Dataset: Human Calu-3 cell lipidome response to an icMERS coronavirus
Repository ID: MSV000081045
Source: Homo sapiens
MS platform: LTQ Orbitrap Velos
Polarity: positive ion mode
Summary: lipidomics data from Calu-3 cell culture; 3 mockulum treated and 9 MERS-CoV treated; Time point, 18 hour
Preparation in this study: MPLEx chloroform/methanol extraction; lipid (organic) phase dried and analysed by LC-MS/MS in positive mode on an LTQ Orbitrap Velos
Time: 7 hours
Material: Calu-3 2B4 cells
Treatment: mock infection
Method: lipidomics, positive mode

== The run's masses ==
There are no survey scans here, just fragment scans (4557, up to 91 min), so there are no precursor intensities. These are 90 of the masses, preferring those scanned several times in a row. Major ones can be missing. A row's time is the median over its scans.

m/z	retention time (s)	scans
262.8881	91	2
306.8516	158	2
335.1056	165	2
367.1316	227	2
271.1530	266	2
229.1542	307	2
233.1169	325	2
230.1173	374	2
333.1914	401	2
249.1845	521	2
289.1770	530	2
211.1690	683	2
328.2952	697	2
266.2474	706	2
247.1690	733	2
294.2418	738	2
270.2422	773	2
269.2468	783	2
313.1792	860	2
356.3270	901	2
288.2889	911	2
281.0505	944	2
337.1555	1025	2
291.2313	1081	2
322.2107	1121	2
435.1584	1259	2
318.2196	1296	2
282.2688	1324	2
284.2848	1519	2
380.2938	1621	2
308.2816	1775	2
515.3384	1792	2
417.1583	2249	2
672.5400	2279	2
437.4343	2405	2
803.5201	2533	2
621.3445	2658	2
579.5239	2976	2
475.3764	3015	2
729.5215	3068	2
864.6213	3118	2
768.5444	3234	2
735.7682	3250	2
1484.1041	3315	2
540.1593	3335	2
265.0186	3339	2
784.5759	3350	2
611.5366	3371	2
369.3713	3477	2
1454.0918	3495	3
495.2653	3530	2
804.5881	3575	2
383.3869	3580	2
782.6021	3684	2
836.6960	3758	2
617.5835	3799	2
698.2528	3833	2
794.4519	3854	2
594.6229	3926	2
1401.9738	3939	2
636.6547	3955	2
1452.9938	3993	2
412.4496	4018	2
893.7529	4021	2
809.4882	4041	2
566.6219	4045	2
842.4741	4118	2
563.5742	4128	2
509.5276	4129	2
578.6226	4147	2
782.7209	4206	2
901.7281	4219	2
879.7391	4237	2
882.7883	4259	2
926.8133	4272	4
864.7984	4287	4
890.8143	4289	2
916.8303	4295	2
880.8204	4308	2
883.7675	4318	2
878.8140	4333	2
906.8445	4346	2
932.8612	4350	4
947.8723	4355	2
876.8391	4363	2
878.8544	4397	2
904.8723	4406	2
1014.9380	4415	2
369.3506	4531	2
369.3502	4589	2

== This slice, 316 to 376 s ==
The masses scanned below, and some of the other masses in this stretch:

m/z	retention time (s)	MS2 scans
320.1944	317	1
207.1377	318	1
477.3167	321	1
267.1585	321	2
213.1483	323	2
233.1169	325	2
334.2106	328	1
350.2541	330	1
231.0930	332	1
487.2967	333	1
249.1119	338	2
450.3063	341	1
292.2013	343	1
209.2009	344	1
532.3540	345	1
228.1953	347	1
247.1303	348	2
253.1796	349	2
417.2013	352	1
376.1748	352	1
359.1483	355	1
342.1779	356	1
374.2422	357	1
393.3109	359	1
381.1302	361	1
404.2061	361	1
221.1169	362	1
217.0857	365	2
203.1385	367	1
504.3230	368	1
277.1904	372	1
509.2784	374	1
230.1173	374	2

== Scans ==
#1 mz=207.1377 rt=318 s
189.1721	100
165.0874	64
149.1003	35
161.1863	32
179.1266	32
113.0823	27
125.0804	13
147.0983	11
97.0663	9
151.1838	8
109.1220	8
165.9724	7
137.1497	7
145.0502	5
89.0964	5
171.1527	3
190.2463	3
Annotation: Composition C13H19O2+; not identified further. This scan alone may not settle the call. Some main peaks are unassigned, so the spectrum may be mixed.

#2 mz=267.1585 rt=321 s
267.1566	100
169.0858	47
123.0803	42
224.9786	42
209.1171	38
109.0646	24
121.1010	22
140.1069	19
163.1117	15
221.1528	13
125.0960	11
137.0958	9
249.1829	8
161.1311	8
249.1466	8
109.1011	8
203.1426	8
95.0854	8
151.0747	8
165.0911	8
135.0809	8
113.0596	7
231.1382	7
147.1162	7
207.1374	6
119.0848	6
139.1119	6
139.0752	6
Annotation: Neutral losses: 2 H2O to 231.1382, CH2O2 to 221.1528, CH2O2 + H2O to 203.1426, C6H10O4 to 121.1010. Small ions: 165.0911 C10H13O2+, 163.1117 C11H15O+, 147.1162 C11H15+, 139.1119 C9H15O+, 137.0958 C9H13O+, 135.0809 C9H11O+, 125.0960 C8H13O+, 123.0803 C8H11O+, 121.1010 C9H13+, 119.0848 C9H11+, 113.0596 C6H9O2+, 109.1011 C8H13+, 109.0646 C7H9O+, 95.0854 C7H11+.

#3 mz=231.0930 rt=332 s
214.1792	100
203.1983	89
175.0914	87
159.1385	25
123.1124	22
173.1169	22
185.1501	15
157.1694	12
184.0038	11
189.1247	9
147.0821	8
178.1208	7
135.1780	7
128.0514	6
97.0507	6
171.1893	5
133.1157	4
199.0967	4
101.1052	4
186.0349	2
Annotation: Not annotated.

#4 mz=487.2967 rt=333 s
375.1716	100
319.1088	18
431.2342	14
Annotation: Tentatively CC(C)(C)c1cc2c(c(C(C)(C)C)c1)OP(=O)(O)Oc1c(cc(C(C)(C)C)cc1C(C)(C)C)C2 (C29H43O4P, [M+H]+). (p = 0.53). Class: Organic phosphoric acids and derivatives.
Ranked candidates for C29H43O4P [M+H]+: CC(C)(C)c1cc2c(c(C(C)(C)C)c1)OP(=O)(O)Oc1c(cc(C(C)(C)C)cc1C(C)(C)C)C2 (0.53) | CC(C)(C)c1ccc2c(C(C)(C)C)c1Cc1c(C(C)(C)C)ccc(c1C(C)(C)C)OP(=O)(O)O2 (0.04) | COP1(=O)Oc2c(cc(C(C)(C)C)cc2C(C)(C)C)-c2cc(C(C)(C)C)cc(C(C)(C)C)c2O1 (0.04) | CC(C)(C)c1cc2c(c(C(C)(C)C)c1)Cc1c(cc(C(C)(C)C)cc1C(C)(C)C)OP(=O)(O)O2 (0.04) | something else (0.35)
Peak formulas, by exact mass: 319.1088 C17H20O4P+ (C12H24 lost) | 375.1716 C21H28O4P+ (C8H16 lost) | 431.2342 C25H36O4P+ (C4H8 lost)

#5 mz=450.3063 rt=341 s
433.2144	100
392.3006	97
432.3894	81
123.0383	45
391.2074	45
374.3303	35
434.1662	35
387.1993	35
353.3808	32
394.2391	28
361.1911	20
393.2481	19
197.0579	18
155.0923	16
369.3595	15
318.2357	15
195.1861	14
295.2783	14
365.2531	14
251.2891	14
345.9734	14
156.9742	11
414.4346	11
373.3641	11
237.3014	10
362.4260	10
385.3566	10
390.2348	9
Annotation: Small ions: 155.0923 C6H11N4O+.

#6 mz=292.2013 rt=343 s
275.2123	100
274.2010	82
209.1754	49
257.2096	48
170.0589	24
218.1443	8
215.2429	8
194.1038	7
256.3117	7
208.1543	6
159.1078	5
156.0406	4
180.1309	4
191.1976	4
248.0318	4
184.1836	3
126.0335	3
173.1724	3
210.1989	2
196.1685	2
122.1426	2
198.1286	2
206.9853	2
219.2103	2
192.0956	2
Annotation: Ion formula probably C16H26N3O2+. This scan alone may not settle the call. Some main peaks are unassigned, so the spectrum may be mixed.

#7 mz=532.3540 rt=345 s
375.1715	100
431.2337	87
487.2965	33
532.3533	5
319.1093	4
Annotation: Neutral losses: C2H7N to 487.2965. Ranked ion formulas (unconfirmed): C31H51NO4P+ 0.26.

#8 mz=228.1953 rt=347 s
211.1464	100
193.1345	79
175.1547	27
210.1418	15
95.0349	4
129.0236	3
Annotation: Ion formula probably C13H26NO2+. This scan alone may not settle the call. Some main peaks are unassigned, so the spectrum may be mixed.

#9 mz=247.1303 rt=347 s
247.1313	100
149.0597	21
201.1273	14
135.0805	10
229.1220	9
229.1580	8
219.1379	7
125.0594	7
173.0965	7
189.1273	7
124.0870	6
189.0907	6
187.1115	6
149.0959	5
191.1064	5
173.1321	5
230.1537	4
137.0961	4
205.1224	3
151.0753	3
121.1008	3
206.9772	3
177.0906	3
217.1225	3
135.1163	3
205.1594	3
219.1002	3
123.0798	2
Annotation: Ion formula probably C15H19O3+. (p = 0.89).
Peak formulas, by exact mass: 121.1008 C9H13+ (C6H6O3 lost) | 123.0798 C8H11O+ (C7H8O2 lost) | 125.0594 C7H9O2+ (C8H10O lost) | 135.0805 C9H11O+ (C6H8O2 lost) | 135.1163 C10H15+ (C5H4O3 lost) | 137.0961 C9H13O+ (C6H6O2 lost) | 149.0597 C9H9O2+ (C6H10O lost) | 149.0959 C10H13O+ (C5H6O2 lost) | 151.0753 C9H11O2+ (C6H8O lost) | 173.0965 C12H13O+ (C3H6O2 lost) | 173.1321 C13H17+ (C2H2O3 lost) | 177.0906 C11H13O2+ (C4H6O lost) | 187.1115 C13H15O+ (C2H4O2 lost) | 189.0907 C12H13O2+ (C3H6O lost) | 189.1273 C13H17O+ (C2H2O2 lost) | 191.1064 C12H15O2+ (C3H4O lost) | 201.1273 C14H17O+ (CH2O2 lost) | 205.1224 C13H17O2+ (C2H2O lost) | 217.1225 C14H17O2+ (CH2O lost) | 219.1379 C14H19O2+ (CO lost) | 229.1220 C15H17O2+ (H2O lost) | 247.1313 C15H19O3+ (precursor)

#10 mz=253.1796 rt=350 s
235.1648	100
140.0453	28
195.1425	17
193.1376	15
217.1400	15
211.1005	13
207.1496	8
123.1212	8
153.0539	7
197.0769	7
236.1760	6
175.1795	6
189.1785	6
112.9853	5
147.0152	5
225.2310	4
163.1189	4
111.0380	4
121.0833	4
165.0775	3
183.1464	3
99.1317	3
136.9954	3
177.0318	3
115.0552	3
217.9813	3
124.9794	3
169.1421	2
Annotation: Ion formula probably C15H25O3+. Some main peaks are unassigned, so the spectrum may be mixed.

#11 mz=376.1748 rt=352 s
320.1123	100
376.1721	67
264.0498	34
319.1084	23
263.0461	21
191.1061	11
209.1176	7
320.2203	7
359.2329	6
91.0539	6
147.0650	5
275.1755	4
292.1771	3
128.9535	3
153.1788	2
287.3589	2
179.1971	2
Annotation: Ion formula probably C20H26NO6+. This scan alone may not settle the call. (p = 0.69).
Peak formulas, by exact mass: 91.0539 C7H7+ | 147.0650 C6H11O4+ | 191.1061 C12H15O2+ (C8H11NO4 lost) | 209.1176 C12H17O3+ (C8H9NO3 lost) | 264.0498 C12H10NO6+ (C8H16 lost) | 320.1123 C16H18NO6+ (C4H8 lost) | 376.1721 C20H26NO6+ (precursor)

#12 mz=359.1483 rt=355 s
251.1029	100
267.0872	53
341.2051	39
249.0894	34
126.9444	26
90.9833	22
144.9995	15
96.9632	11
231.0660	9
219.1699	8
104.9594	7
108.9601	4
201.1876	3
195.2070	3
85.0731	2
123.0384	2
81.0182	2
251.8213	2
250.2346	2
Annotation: Ion formula probably C20H23O6+. This scan alone may not settle the call. Some main peaks are unassigned, so the spectrum may be mixed.

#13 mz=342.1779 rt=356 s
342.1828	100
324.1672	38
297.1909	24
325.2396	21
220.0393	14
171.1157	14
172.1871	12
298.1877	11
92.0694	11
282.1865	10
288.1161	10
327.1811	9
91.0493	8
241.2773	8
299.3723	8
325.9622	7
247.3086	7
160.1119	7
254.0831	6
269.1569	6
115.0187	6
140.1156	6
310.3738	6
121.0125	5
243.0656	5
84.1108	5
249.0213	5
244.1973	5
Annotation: Neutral losses: H2O to 324.1672, CO2 to 298.1877. Small ions: 160.1119 C11H14N+.

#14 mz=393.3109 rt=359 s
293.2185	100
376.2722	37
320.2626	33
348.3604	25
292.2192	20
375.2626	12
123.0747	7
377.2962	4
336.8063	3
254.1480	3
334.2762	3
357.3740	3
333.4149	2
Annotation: Ion formula probably C23H41N2O3+. This scan alone may not settle the call. Some main peaks are unassigned, so the spectrum may be mixed.

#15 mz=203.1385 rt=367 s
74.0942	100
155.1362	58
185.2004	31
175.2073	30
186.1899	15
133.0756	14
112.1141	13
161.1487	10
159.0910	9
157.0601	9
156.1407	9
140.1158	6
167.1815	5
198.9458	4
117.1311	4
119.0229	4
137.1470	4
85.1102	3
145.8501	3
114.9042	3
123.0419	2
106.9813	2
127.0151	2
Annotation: Ion formula probably C9H19N2O3+. This scan alone may not settle the call. Some main peaks are unassigned, so the spectrum may be mixed.

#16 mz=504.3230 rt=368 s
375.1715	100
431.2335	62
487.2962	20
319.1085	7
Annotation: Ion formula probably C29H47NO4P+. (p = 0.59).
Ranked candidates for C29H43O4P [M+NH4]+: CC(C)(C)c1cc2c(c(C(C)(C)C)c1)OP(=O)(O)Oc1c(cc(C(C)(C)C)cc1C(C)(C)C)C2 (0.47) | something else (0.53)
Peak formulas, by exact mass: 319.1085 C17H20O4P+ (C12H27N lost) | 375.1715 C21H28O4P+ (C8H19N lost) | 431.2335 C25H36O4P+ (C4H11N lost) | 487.2962 C29H44O4P+ (NH3 lost)

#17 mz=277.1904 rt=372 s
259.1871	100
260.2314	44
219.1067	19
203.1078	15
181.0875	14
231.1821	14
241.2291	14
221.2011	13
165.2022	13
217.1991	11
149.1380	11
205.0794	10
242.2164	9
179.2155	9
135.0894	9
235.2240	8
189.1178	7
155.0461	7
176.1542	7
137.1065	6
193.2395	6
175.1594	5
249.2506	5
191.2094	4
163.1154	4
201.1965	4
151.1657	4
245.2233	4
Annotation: Ion formula probably C16H25N2O2+. This scan alone may not settle the call. Some main peaks are unassigned, so the spectrum may be mixed.

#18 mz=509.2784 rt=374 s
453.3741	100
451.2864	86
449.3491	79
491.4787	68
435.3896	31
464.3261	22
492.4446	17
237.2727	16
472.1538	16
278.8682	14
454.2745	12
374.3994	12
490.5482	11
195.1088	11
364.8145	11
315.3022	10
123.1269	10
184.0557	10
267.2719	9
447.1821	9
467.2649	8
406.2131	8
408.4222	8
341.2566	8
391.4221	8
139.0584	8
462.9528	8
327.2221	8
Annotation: Ion formula probably C29H43NaO4P+. Another ion of the same compound would help confirm this.

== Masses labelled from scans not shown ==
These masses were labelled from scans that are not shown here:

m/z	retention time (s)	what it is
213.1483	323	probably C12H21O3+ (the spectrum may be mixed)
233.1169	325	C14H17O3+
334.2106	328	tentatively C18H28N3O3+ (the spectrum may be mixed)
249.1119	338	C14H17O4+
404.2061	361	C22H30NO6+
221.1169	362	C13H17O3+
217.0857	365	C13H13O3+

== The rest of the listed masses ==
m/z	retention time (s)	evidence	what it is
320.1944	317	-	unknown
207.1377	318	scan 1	probably C13H19O2+ (the spectrum may be mixed)
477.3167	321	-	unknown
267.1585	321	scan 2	unknown
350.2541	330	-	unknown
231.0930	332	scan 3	unknown
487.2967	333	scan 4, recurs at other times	tentatively CC(C)(C)c1cc2c(c(C(C)(C)C)c1)OP(=O)(O)Oc1c(cc(C(C)(C)C)cc1C(C)(C)C)C2, C29H43O4P [M+H]+, usually a lab contaminant (perhaps background, or a peak's tail)
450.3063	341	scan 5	unknown
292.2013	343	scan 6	tentatively C16H26N3O2+ (the spectrum may be mixed)
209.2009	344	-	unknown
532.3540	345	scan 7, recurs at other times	unknown (perhaps background, or a peak's tail)
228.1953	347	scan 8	tentatively C13H26NO2+ (the spectrum may be mixed)
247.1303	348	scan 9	tentatively C15H19O3+
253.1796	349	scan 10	tentatively C15H25O3+ (the spectrum may be mixed)
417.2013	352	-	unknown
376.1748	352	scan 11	tentatively C20H26NO6+
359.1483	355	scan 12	tentatively C20H23O6+ (the spectrum may be mixed)
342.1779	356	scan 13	unknown
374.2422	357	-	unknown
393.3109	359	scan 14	tentatively C23H41N2O3+ (the spectrum may be mixed)
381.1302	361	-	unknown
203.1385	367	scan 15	tentatively C9H19N2O3+ (the spectrum may be mixed)
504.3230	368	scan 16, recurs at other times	tentatively C29H47NO4P+ (perhaps background, or a peak's tail)
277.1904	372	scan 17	tentatively C16H25N2O2+ (the spectrum may be mixed)
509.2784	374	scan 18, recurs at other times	tentatively C29H43NaO4P+ (perhaps background, or a peak's tail)
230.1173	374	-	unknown